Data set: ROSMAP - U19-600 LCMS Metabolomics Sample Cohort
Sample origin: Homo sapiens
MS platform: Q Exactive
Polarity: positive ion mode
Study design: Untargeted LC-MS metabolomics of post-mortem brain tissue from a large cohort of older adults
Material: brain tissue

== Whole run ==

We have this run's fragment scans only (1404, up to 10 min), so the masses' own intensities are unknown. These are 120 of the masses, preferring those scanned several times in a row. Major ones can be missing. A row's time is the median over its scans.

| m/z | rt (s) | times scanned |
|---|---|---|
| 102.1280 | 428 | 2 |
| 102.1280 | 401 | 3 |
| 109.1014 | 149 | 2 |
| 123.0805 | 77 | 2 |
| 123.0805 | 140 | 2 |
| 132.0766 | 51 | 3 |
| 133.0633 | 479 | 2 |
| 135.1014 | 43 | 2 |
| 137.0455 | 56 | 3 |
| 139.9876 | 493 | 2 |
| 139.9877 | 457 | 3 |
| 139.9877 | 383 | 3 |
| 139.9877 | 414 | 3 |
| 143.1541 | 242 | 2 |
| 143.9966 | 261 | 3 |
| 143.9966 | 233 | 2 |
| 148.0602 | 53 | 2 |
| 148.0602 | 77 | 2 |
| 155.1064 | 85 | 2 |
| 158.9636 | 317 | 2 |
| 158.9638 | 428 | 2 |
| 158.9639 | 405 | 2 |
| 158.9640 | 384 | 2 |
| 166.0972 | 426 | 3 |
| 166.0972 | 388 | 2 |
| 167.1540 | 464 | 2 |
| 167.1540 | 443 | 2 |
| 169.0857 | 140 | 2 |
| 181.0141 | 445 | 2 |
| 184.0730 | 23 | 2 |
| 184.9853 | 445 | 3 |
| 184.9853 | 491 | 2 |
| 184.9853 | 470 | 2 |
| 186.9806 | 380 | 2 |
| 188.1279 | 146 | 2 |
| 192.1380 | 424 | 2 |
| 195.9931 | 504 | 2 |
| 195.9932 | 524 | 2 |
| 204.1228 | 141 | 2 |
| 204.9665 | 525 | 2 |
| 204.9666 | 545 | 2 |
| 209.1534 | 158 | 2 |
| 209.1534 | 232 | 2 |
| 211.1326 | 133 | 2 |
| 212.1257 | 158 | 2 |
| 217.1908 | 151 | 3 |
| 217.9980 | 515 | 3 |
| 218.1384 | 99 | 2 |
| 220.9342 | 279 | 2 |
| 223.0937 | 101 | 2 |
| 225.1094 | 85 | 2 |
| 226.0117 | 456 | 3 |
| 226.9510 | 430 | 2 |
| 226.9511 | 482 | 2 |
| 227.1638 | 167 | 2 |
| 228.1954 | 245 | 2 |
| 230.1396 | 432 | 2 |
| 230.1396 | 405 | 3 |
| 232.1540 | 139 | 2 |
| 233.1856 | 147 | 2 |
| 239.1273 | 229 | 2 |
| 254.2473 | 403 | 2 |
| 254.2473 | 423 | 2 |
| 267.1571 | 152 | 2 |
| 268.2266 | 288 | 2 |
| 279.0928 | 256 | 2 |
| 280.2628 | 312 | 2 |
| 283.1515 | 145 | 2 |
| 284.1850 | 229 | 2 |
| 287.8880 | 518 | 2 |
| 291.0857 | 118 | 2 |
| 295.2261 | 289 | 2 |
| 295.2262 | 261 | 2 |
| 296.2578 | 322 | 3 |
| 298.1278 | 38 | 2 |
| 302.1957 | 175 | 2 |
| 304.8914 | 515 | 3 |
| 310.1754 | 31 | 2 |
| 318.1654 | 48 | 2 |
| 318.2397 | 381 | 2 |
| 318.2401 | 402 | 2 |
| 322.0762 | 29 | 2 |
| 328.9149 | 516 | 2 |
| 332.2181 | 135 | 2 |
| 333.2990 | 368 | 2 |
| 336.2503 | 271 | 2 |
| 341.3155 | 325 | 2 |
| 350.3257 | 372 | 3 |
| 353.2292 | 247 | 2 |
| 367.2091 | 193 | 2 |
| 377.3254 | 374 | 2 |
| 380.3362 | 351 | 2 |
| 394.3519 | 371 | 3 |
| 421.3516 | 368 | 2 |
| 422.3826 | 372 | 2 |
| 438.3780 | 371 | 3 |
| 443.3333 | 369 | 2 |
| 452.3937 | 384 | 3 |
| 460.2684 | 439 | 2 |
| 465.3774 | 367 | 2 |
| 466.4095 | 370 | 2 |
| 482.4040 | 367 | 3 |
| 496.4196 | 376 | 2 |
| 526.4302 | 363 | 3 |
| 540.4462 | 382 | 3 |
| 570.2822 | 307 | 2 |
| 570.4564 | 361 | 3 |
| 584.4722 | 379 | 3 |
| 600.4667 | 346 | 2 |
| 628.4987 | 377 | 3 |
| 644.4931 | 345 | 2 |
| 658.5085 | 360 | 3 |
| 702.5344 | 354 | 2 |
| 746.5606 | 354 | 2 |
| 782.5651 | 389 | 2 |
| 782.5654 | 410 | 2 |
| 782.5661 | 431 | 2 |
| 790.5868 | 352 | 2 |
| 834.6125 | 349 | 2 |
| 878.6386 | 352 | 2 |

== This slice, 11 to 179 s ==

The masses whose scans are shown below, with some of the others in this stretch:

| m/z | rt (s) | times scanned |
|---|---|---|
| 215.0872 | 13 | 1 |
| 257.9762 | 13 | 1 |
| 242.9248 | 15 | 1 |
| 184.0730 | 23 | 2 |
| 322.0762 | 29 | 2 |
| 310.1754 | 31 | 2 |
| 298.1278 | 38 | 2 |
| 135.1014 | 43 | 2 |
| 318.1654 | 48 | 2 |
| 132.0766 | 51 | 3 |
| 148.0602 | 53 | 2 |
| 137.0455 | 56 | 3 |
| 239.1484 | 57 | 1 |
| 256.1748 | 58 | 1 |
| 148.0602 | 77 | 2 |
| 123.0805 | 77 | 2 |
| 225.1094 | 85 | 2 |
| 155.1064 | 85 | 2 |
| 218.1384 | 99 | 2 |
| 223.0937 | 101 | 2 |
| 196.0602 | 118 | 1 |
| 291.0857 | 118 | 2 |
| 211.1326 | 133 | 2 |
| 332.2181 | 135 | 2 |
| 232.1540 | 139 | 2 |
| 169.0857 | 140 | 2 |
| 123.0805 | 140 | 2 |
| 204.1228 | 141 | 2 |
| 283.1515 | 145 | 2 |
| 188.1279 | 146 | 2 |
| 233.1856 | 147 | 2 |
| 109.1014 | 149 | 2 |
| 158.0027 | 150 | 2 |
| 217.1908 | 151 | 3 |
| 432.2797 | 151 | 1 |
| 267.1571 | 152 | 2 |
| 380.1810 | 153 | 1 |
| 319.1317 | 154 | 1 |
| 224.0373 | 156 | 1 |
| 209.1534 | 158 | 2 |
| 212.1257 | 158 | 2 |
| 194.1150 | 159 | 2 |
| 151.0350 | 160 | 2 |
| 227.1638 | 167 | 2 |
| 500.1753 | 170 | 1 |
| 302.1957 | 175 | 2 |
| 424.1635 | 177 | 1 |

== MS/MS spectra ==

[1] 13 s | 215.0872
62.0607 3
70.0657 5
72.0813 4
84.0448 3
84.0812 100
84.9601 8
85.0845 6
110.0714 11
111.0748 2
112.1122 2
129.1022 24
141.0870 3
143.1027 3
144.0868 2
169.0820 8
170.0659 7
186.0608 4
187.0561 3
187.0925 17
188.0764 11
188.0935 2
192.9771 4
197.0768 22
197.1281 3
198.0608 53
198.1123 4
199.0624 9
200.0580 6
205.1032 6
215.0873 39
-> Precursor loses NH3 to 198.0608, H2O to 197.0768, HCN to 188.0764, CO to 187.0925. Fragments with one fitting formula: 84.0812 C5H10N+. Possible markers: 84.0812 (lysine or pipecolate immonium). No confident formula. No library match.

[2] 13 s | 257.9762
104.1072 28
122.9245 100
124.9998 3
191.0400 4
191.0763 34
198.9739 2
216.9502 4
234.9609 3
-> Likely inorganic or metal-containing ion. This scan alone may not settle the call.

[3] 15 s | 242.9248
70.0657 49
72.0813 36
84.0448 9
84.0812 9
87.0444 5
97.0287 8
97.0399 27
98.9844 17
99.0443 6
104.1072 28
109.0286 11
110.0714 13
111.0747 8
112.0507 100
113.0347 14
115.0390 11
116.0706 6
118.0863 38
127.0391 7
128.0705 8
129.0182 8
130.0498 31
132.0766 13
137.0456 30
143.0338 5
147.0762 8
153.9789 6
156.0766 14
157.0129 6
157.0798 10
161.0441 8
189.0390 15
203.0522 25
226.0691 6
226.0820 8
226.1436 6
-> No confident formula. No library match.

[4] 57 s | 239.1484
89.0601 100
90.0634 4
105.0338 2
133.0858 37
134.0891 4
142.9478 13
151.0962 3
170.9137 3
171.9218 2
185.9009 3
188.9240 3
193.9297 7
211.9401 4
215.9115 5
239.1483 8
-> Tentative composition C10H23O6+. May be an in-source fragment.
Peak assignments:
- 239.1483 precursor
- 133.0858 C6H13O3+
- 89.0601 C4H9O2+

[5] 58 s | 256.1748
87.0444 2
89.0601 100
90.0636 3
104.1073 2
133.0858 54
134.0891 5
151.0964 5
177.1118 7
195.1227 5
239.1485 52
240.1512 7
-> pentaethylene glycol, OCCOCCOCCOCCOCCO; C10H22O6, [M+NH4]+. No standard was run. Class: Organooxygen compounds.
Peak assignments:
- 239.1485 C10H23O6+
- 195.1227 C8H19O5+
- 177.1118 C8H17O4+
- 151.0964 C6H15O4+
- 133.0858 C6H13O3+
- 89.0601 C4H9O2+
Ranked candidates for C10H22O6 [M+NH4]+:
- 0.91 pentaethylene glycol, OCCOCCOCCOCCOCCO
- 0.09 not listed

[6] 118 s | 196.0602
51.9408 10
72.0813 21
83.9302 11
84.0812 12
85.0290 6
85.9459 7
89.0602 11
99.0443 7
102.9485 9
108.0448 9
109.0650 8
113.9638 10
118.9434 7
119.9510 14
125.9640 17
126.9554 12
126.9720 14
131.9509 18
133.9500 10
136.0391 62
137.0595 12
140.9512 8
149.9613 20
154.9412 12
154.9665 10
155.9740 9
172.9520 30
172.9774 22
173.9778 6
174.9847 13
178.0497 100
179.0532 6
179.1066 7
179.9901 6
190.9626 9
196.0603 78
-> Tentatively N-Acetyl Mesalazine, CC(=O)Nc1ccc(O)c(C(=O)O)c1 (C9H9NO4, [M+H]+).

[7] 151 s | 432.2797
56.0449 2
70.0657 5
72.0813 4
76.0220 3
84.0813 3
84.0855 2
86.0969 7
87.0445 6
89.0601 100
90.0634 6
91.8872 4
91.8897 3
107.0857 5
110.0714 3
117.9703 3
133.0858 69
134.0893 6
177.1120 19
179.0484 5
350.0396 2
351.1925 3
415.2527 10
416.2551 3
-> Likely Nonaethylene glycol, OCCOCCOCCOCCOCCOCCOCCOCCOCCO (C18H38O10, [M+NH4]+). Class: Organooxygen compounds.
Peak assignments:
- 177.1120 C8H17O4+
- 133.0858 C6H13O3+
- 107.0857 C8H11+
- 89.0601 C4H9O2+
- 87.0445 C4H7O2+
Ranked candidates for C18H38O10 [M+NH4]+:
- 0.84 Nonaethylene glycol, OCCOCCOCCOCCOCCOCCOCCOCCOCCO
- 0.16 not listed

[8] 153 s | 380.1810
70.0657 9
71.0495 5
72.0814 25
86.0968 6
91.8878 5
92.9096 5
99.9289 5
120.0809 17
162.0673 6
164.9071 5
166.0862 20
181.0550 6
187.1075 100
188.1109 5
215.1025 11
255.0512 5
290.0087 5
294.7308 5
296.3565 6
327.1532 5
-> Tentatively Asp-Val-Phe, CC(C)C(NC(=O)C(N)CC(=O)O)C(=O)NC(Cc1ccccc1)C(=O)O or a related isomer (C18H25N3O6, [M+H]+). Class: Polypeptides.
Peak assignments:
- 215.1025 C9H15N2O4+
- 187.1075 C8H15N2O3+
- 166.0862 C9H12NO2+
- 162.0673 C8H8N3O+
- 120.0809 C8H10N+
- 86.0968 C5H12N+
- 72.0814 C4H10N+
- 71.0495 C4H7O+
- 70.0657 C4H8N+

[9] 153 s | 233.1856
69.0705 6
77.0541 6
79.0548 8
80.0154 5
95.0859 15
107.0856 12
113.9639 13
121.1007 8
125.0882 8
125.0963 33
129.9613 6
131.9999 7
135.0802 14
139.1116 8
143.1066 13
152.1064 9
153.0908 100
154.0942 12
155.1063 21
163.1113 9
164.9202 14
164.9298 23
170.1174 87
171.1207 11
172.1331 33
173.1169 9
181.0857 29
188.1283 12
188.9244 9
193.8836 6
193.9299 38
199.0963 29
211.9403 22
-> Tentative composition C11H25N2O3+. Another ion of the same compound would help confirm this. Much of the strong signal is not assigned to this ion.

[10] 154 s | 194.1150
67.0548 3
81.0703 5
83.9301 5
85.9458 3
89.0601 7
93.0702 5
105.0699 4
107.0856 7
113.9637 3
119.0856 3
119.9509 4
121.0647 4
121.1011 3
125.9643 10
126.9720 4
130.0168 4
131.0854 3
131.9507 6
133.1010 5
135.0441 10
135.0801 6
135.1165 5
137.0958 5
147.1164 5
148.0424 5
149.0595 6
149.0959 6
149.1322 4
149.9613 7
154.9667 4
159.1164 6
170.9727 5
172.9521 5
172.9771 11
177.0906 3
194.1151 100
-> Fragments with one fitting formula: 89.0601 C4H9O2+, 81.0703 C6H9+, 67.0548 C5H7+. Possible markers: 89.0601 (polyethylene glycol unit). No confident formula. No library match.

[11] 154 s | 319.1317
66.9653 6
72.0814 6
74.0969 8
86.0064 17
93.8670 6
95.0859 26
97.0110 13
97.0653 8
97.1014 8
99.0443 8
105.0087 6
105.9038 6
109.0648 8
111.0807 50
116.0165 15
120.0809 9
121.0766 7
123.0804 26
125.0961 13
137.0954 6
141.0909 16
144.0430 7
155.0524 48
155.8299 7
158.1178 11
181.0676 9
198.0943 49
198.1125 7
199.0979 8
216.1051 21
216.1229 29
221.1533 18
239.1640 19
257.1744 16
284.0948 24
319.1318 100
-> Tentative composition C13H23N2O5S+.
Peak assignments:
- 319.1318 precursor
- 284.0948 C13H18NO4S+
- 216.1229 C10H18NO4+
- 216.1051 C10H18NO2S+
- 198.1125 C10H16NO3+
- 198.0943 C10H16NOS+
- 181.0676 C10H13OS+
- 158.1178 C8H16NO2+
- 155.0524 C8H11OS+
- 141.0909 C8H13O2+
- 137.0954 C9H13O+
- 125.0961 C8H13O+
- 123.0804 C8H11O+
- 121.0766 C7H9N2+
- 120.0809 C8H10N+
- 116.0165 C4H6NOS+
- 111.0807 C7H11O+
- 109.0648 C7H9O+
- 99.0443 C5H7O2+
- 97.1014 C7H13+
- 97.0653 C6H9O+
- 97.0110 C5H5S+
- 95.0859 C7H11+
- 86.0064 C3H4NS+
- 74.0969 C4H12N+
- 72.0814 C4H10N+
Ranked candidates for C13H22N2O5S [M+H]+:
- 0.12 O=C(O)CCCCCCC1NC(C(=O)NCC(=O)O)CS1 (in silico)
- 0.88 not listed

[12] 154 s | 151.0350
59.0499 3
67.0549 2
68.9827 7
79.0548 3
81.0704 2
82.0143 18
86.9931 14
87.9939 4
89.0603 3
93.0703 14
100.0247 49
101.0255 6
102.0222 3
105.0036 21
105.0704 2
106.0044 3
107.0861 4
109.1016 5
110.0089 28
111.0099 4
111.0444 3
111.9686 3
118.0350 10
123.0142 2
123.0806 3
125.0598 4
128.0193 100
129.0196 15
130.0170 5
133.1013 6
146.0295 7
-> Reads as magnesium adduct ion (MgC5H7N2O2+).

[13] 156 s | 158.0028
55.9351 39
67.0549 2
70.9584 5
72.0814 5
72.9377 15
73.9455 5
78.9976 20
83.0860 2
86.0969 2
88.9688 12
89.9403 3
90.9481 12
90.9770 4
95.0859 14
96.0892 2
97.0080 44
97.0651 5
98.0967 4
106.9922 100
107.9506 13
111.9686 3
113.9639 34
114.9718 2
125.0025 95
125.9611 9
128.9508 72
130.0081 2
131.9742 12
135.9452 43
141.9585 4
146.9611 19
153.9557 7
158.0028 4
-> Reads as iron adduct ion (FeC5H10O2+). This scan alone may not settle the call.

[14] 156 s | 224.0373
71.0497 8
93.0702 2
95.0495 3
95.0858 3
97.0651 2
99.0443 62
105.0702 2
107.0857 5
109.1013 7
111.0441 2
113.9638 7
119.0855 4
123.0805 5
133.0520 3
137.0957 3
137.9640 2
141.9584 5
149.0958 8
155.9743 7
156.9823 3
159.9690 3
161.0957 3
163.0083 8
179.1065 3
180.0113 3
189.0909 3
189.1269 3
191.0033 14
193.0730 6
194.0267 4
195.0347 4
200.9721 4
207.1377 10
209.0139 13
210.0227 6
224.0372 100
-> C10H10NO3S+; most likely C10H9NO3S as [M+H]+. No structure assigned. This scan alone may not settle the call.
Peak assignments:
- 224.0372 precursor
- 210.0227 C9H8NO3S+
- 209.0139 C9H7NO3S+•
- 194.0267 C9H8NO2S+
- 191.0033 C9H5NO2S+•
- 180.0113 C8H6NO2S+
- 163.0083 C8H5NOS+•
- 113.9638 C3NO2S+
- 105.0702 C8H9+
- 99.0443 C5H7O2+
- 95.0495 C6H7O+
- 71.0497 C4H7O+

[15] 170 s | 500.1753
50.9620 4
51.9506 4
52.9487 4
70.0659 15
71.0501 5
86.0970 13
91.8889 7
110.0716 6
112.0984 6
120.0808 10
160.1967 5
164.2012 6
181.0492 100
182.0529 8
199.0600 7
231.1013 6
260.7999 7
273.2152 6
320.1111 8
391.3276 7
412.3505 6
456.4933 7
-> Tentative composition C22H30NO12+. This scan alone may not settle the call.
Peak assignments:
- 231.1013 C14H15O3+
- 199.0600 C9H11O5+
- 181.0492 C9H9O4+
- 71.0501 C4H7O+
Ranked candidates for C22H26O12 [M+NH4]+:
- 0.07 4-Hydroxy-2-methoxyphenol 1-O-(6-O-syringoyl)glucoside, COc1cc(O)ccc1OC1OC(COC(=O)c2cc(OC)c(O)c(OC)c2)C(O)C(O)C1O
- 0.03 COc1cc(OC2OC(COC(=O)c3cc(OC)c(O)c(OC)c3)C(O)C(O)C2O)ccc1O
- 0.90 not listed

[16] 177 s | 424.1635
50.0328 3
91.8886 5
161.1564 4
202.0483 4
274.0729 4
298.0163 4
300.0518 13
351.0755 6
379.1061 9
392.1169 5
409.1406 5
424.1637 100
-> Precursor loses C2H7N to 379.1061. No confident formula. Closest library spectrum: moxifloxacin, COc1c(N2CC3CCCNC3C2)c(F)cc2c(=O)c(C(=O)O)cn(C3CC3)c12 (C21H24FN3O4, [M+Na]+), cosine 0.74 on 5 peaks; too weak to name it.

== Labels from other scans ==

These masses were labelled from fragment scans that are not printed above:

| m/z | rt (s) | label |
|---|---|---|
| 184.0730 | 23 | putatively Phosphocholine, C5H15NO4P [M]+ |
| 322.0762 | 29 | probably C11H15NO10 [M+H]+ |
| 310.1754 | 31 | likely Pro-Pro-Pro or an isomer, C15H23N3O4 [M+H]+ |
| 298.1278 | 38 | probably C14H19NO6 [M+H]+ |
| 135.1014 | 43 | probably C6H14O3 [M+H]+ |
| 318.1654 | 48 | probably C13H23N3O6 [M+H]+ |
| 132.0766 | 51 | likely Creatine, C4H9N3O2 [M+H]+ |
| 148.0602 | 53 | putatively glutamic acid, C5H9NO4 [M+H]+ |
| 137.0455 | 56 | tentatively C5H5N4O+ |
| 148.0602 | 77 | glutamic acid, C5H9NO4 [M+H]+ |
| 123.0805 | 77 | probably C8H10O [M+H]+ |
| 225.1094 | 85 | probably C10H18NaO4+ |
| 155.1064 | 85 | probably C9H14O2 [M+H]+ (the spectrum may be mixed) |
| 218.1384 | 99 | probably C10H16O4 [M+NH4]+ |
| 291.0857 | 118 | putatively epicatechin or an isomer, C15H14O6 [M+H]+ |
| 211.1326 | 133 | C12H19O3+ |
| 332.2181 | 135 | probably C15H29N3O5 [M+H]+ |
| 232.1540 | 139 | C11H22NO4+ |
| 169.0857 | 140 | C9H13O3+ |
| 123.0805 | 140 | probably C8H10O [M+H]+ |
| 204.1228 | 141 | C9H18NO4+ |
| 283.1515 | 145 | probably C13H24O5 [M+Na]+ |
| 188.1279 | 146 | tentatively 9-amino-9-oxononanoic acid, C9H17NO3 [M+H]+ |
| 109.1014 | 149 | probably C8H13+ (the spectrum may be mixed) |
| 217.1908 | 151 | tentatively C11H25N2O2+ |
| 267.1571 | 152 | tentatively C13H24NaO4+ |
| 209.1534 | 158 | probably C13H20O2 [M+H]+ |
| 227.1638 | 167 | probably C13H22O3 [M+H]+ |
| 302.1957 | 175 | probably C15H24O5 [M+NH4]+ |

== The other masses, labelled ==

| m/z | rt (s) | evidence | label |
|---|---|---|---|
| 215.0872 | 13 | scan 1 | no label |
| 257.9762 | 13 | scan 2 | probably an inorganic or metal-containing ion |
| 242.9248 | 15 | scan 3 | no label |
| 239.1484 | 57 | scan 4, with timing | probably [M+H]+ of the molecule that gives 256.1748 (pentaethylene glycol), usually a lab contaminant |
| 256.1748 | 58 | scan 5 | pentaethylene glycol, C10H22O6 [M+NH4]+, usually a lab contaminant |
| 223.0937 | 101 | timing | probably [M+Na]+ of the molecule that gives 218.1384 (C10H16O4) |
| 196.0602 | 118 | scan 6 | tentatively N-Acetyl Mesalazine, C9H9NO4 [M+H]+ |
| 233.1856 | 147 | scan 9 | tentatively C11H25N2O3+ (the spectrum may be mixed) |
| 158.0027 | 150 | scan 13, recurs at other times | probably an iron adduct ion (perhaps background, or a peak's tail) |
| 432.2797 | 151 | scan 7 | likely Nonaethylene glycol, C18H38O10 [M+NH4]+, usually a lab contaminant |
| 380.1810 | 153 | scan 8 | tentatively Asp-Val-Phe or an isomer, C18H25N3O6 [M+H]+ |
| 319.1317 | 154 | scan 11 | tentatively C13H23N2O5S+ |
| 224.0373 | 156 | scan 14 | probably C10H9NO3S [M+H]+ |
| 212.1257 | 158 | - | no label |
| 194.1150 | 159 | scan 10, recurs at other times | no label (perhaps background, or a peak's tail) |
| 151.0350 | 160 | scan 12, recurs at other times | probably a magnesium adduct ion (perhaps background, or a peak's tail) |
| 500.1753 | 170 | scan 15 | tentatively C22H30NO12+ |
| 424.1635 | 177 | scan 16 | no label |

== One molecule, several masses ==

- At 58 s, 2 masses probably come from one molecule, pentaethylene glycol (C10H22O6), usually a lab contaminant: 256.1748 [M+NH4]+ and 239.1484 [M+H]+.
- At 99 s, 2 masses probably come from one molecule, C10H16O4: 218.1384 [M+NH4]+ and 223.0937 [M+Na]+.